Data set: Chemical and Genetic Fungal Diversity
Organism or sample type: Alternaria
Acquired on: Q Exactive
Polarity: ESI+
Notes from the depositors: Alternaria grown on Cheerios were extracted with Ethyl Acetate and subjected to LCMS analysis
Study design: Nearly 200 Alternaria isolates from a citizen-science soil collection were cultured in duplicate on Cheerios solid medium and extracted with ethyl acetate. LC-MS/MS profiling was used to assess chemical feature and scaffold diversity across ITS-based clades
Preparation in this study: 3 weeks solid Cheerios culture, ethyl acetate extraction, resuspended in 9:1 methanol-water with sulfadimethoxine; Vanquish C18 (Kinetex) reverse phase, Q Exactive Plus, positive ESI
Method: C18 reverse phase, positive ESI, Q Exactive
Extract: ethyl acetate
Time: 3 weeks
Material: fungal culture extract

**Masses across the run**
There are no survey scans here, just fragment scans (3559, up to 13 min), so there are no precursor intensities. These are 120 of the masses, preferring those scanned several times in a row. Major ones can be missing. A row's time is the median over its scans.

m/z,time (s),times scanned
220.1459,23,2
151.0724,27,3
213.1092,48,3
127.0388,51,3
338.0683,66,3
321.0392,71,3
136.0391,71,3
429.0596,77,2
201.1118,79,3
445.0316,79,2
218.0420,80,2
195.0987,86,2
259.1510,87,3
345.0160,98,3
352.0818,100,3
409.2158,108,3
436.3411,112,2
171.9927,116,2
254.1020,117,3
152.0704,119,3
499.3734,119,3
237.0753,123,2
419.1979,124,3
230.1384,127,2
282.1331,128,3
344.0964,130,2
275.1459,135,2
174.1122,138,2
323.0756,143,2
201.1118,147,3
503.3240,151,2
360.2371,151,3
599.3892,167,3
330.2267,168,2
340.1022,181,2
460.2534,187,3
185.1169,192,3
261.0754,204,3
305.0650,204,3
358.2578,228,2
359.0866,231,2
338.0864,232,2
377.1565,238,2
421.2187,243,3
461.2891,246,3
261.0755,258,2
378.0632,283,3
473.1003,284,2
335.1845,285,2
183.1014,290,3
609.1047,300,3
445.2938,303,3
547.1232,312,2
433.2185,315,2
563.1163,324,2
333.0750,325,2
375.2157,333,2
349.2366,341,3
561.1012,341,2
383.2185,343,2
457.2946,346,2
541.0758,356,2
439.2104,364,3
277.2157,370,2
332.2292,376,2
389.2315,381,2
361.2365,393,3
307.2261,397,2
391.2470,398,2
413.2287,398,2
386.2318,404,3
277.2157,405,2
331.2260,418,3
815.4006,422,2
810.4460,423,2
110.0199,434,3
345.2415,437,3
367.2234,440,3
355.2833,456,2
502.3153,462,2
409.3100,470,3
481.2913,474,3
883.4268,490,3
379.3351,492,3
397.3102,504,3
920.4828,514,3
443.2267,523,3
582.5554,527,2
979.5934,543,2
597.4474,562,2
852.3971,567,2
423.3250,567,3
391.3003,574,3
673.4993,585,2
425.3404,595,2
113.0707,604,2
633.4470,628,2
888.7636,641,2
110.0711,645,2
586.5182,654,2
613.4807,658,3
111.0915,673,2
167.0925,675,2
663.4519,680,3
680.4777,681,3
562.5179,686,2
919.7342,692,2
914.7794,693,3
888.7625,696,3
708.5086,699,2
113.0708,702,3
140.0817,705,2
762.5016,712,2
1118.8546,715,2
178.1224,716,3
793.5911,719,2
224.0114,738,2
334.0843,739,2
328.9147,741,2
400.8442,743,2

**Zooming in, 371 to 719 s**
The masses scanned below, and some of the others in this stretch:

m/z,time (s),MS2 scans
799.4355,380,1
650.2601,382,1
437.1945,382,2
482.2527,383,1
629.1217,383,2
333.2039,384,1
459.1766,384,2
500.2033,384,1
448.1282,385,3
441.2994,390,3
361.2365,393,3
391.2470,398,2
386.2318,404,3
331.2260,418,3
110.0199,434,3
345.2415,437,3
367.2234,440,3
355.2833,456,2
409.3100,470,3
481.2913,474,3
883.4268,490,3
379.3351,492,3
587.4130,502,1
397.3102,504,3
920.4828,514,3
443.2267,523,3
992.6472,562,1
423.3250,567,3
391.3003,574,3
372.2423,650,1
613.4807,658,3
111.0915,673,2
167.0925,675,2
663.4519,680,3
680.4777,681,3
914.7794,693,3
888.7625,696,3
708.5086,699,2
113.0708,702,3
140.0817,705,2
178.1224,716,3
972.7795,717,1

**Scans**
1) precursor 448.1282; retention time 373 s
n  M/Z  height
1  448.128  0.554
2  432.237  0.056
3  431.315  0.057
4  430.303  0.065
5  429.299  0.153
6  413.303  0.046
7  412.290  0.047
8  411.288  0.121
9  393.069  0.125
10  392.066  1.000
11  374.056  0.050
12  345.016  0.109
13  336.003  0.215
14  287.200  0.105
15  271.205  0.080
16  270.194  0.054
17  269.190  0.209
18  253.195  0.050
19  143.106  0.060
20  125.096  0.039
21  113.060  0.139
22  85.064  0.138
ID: Likely metal adduct ion. (p = 0.50)

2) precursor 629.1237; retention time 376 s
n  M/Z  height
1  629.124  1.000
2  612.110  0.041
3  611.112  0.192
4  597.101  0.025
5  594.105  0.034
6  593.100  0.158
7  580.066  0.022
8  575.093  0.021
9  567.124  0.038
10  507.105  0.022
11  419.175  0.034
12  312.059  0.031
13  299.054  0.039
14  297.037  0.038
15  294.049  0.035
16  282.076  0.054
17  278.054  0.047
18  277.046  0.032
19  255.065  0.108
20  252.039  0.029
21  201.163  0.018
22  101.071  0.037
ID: Ion formula probably C31H26NaO13+. Another ion of the same compound would help confirm this.

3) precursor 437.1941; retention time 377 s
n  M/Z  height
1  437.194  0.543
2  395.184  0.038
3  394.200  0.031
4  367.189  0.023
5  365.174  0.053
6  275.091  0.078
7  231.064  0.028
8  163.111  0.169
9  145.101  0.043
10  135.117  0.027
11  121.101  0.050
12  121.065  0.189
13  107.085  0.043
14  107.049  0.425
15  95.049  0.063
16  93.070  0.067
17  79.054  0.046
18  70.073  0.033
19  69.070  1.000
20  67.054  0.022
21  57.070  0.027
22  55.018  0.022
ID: Ion formula probably C26H29O6+. (p = 0.56).
Peaks: 69.070: C5H9+; 79.054: C6H7+; 93.070: C7H9+; 95.049: C6H7O+; 107.049: C7H7O+; 107.085: C8H11+; 121.065: C8H9O+; 121.101: C9H13+; 145.101: C11H13+; 163.111: C11H15O+; 275.091: C15H15O5+ loss of C11H14O; 365.174: C23H25O4+ loss of C3H4O2; 437.194: precursor

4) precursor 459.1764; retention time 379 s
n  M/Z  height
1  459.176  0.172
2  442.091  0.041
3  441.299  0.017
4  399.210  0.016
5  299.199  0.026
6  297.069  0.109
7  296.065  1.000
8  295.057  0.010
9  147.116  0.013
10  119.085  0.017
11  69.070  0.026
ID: Likely formula C26H28O6 ([M+Na]+, ion C26H28NaO6+). (p = 0.85).
Peaks: 296.065: C15H13NaO5+•; 459.176: precursor

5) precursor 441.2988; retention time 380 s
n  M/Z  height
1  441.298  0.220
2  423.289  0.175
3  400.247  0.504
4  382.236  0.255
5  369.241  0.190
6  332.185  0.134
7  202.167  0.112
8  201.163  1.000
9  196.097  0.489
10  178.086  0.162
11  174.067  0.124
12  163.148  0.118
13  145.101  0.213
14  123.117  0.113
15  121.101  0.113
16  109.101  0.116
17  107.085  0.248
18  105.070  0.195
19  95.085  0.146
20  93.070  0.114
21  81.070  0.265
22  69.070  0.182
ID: Composition C28H41O4+; not identified further. A better scan would help confirm this. (p = 0.97).
Peaks: 69.070: C5H9+; 81.070: C6H9+; 93.070: C7H9+; 95.085: C7H11+; 105.070: C8H9+; 107.085: C8H11+; 109.101: C8H13+; 121.101: C9H13+; 123.117: C9H15+; 145.101: C11H13+; 163.148: C12H19+; 174.067: C11H10O2+•; 201.163: C15H21+; 369.241: C24H33O3+ loss of C4H8O; 423.289: C28H39O3+ loss of H2O; 441.298: precursor

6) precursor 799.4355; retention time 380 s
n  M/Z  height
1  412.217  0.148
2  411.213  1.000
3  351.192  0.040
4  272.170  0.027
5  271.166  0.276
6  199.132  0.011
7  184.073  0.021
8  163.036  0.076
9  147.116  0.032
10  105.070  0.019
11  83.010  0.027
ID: Ion formula probably C46H64NaO10+. Another ion of the same compound would help confirm this. (p = 0.68).
Peaks: 163.036: C7H8NaO3+; 271.166: C16H24NaO2+; 351.192: C21H28NaO3+; 411.213: C23H32NaO5+

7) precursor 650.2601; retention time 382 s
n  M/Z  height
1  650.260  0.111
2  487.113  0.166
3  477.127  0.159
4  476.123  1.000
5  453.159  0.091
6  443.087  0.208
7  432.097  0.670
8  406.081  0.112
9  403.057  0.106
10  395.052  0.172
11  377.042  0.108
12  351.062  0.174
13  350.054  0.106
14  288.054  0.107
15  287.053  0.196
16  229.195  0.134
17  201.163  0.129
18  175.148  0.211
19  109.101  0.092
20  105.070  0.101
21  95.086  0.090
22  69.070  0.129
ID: Low-mass fragments fit 109.101 C8H13+, 105.070 C8H9+, 95.086 C7H11+, 69.070 C5H9+.

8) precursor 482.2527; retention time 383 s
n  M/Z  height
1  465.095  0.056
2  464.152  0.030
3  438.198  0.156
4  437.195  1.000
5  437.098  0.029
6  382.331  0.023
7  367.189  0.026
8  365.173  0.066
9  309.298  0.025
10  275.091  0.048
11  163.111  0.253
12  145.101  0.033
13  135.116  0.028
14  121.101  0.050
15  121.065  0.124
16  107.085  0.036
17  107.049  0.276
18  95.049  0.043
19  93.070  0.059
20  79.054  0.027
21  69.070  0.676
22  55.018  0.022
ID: Ion formula probably C28H36NO6+. (p = 0.63).
Peaks: 69.070: C5H9+; 93.070: C7H9+; 95.049: C6H7O+; 107.049: C7H7O+; 121.065: C8H9O+; 121.101: C9H13+; 163.111: C11H15O+; 275.091: C15H15O5+; 365.173: C23H25O4+ loss of C5H11NO2; 437.195: C26H29O6+ loss of C2H7N

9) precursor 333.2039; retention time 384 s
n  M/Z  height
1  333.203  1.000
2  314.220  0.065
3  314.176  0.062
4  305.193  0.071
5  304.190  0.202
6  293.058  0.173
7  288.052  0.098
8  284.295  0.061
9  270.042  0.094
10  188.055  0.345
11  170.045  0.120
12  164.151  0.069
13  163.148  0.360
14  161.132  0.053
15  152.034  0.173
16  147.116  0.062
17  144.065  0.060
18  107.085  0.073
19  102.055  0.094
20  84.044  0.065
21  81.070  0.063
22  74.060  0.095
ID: Ion formula probably C18H30NaO4+. A better scan would help confirm this.

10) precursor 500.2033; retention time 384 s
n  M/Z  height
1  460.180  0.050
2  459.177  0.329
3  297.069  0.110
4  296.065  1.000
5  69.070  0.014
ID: Likely formula C28H31NO6 ([M+Na]+, ion C28H31NNaO6+). Another ion of the same compound would help confirm this. (p = 0.85).
Peaks: 296.065: C15H13NaO5+•; 459.177: C26H28NaO6+ loss of C2H3N

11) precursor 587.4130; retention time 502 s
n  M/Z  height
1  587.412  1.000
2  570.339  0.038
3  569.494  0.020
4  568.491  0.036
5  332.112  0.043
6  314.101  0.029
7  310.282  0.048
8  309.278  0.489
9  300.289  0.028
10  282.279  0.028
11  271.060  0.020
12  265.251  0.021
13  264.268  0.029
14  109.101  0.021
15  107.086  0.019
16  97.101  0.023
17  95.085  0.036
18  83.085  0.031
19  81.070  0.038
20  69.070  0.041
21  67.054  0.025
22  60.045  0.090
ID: [M+Na]+ of C30H60O9; a weak lead is CCCCCCCCCCCCCCCC(=O)OCCOCCOCCOCCOCCOCCOCCO or something close to it. Another ion of the same compound would help confirm this. (p = 0.55).
Peaks: 67.054: C5H7+; 69.070: C5H9+; 81.070: C6H9+; 83.085: C6H11+; 95.085: C7H11+; 97.101: C7H13+; 109.101: C8H13+; 265.251: C18H33O+; 309.278: C20H37O2+; 587.412: precursor

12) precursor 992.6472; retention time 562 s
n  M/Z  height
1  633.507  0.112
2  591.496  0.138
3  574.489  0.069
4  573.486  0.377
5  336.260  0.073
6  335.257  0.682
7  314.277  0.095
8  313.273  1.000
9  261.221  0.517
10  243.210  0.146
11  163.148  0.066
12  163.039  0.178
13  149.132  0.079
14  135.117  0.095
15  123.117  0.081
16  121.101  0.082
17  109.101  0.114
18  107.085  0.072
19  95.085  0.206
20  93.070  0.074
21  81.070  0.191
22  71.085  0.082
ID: Low-mass fragments fit 163.148 C12H19+, 149.132 C11H17+, 135.117 C10H15+, 123.117 C9H15+, 121.101 C9H13+, 109.101 C8H13+, 107.085 C8H11+, 95.085 C7H11+, 93.070 C7H9+, 81.070 C6H9+, 71.085 C5H11+.

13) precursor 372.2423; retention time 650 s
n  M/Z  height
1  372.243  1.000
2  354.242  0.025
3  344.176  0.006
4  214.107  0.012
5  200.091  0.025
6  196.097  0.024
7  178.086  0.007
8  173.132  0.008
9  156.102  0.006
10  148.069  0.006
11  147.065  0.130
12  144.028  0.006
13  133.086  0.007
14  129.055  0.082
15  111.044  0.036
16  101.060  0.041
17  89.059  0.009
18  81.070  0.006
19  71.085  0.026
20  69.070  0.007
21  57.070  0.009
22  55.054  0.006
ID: Low-mass fragments fit 173.132 C13H17+, 147.065 C6H11O4+, 133.086 C6H13O3+, 129.055 C6H9O3+, 111.044 C6H7O2+, 101.060 C5H9O2+, 89.059 C4H9O2+, 71.085 C5H11+, 69.070 C5H9+, 57.070 C4H9+.

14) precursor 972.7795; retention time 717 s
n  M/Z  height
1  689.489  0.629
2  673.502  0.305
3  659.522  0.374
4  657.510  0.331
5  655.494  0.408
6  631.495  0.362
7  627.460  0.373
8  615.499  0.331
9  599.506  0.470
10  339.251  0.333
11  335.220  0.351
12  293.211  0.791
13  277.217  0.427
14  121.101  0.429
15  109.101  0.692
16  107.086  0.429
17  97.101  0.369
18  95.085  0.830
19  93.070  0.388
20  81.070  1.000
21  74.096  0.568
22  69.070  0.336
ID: Low-mass fragments fit 121.101 C9H13+, 109.101 C8H13+, 107.086 C8H11+, 97.101 C7H13+, 95.085 C7H11+, 93.070 C7H9+, 81.070 C6H9+, 74.096 C4H12N+, 69.070 C5H9+.

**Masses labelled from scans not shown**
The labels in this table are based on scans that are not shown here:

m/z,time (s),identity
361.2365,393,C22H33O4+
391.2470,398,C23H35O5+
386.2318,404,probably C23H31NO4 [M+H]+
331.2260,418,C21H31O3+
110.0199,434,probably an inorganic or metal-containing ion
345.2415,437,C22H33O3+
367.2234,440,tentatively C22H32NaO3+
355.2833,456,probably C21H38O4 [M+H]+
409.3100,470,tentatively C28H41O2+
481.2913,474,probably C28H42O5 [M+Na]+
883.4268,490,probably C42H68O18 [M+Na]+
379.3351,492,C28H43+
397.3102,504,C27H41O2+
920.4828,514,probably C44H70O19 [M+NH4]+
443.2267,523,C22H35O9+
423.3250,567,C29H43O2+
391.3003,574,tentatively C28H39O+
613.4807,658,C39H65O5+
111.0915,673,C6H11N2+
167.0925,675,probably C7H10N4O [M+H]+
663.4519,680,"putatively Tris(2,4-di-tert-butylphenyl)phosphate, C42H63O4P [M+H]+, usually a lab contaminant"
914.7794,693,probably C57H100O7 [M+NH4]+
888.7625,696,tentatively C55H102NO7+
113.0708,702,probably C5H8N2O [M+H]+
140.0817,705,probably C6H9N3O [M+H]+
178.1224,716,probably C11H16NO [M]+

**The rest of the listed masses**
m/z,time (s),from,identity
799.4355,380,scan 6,tentatively C46H64NaO10+
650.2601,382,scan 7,unassigned
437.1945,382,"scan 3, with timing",probably [M+H]+ of the molecule that gives 459.1766 (C26H28O6)
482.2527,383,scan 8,tentatively C28H36NO6+
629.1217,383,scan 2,tentatively C31H26NaO13+
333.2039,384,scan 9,tentatively C18H30NaO4+
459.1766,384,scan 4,probably C26H28O6 [M+Na]+
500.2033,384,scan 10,probably C28H31NO6 [M+Na]+
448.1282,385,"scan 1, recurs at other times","probably a metal adduct ion (perhaps background, or a peak's tail)"
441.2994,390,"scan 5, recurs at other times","probably C28H41O4+ (perhaps background, or a peak's tail)"
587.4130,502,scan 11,"tentatively CCCCCCCCCCCCCCCC(=O)OCCOCCOCCOCCOCCOCCOCCO or an isomer, C30H60O9 [M+Na]+, usually a lab contaminant"
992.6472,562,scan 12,unassigned
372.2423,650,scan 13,unassigned
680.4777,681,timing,"probably [M+NH4]+ of the molecule that gives 663.4519 (putatively Tris(2,4-di-tert-butylphenyl)phosphate), usually a lab contaminant"
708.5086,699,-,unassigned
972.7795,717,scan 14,unassigned

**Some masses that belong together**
- At 384 s, 2 masses probably come from one molecule, C26H28O6: 459.1766 [M+Na]+ and 437.1945 [M+H]+.
- At 680 s, 2 masses probably come from one molecule, putatively Tris(2,4-di-tert-butylphenyl)phosphate (C42H63O4P), usually a lab contaminant: 663.4519 [M+H]+ and 680.4777 [M+NH4]+.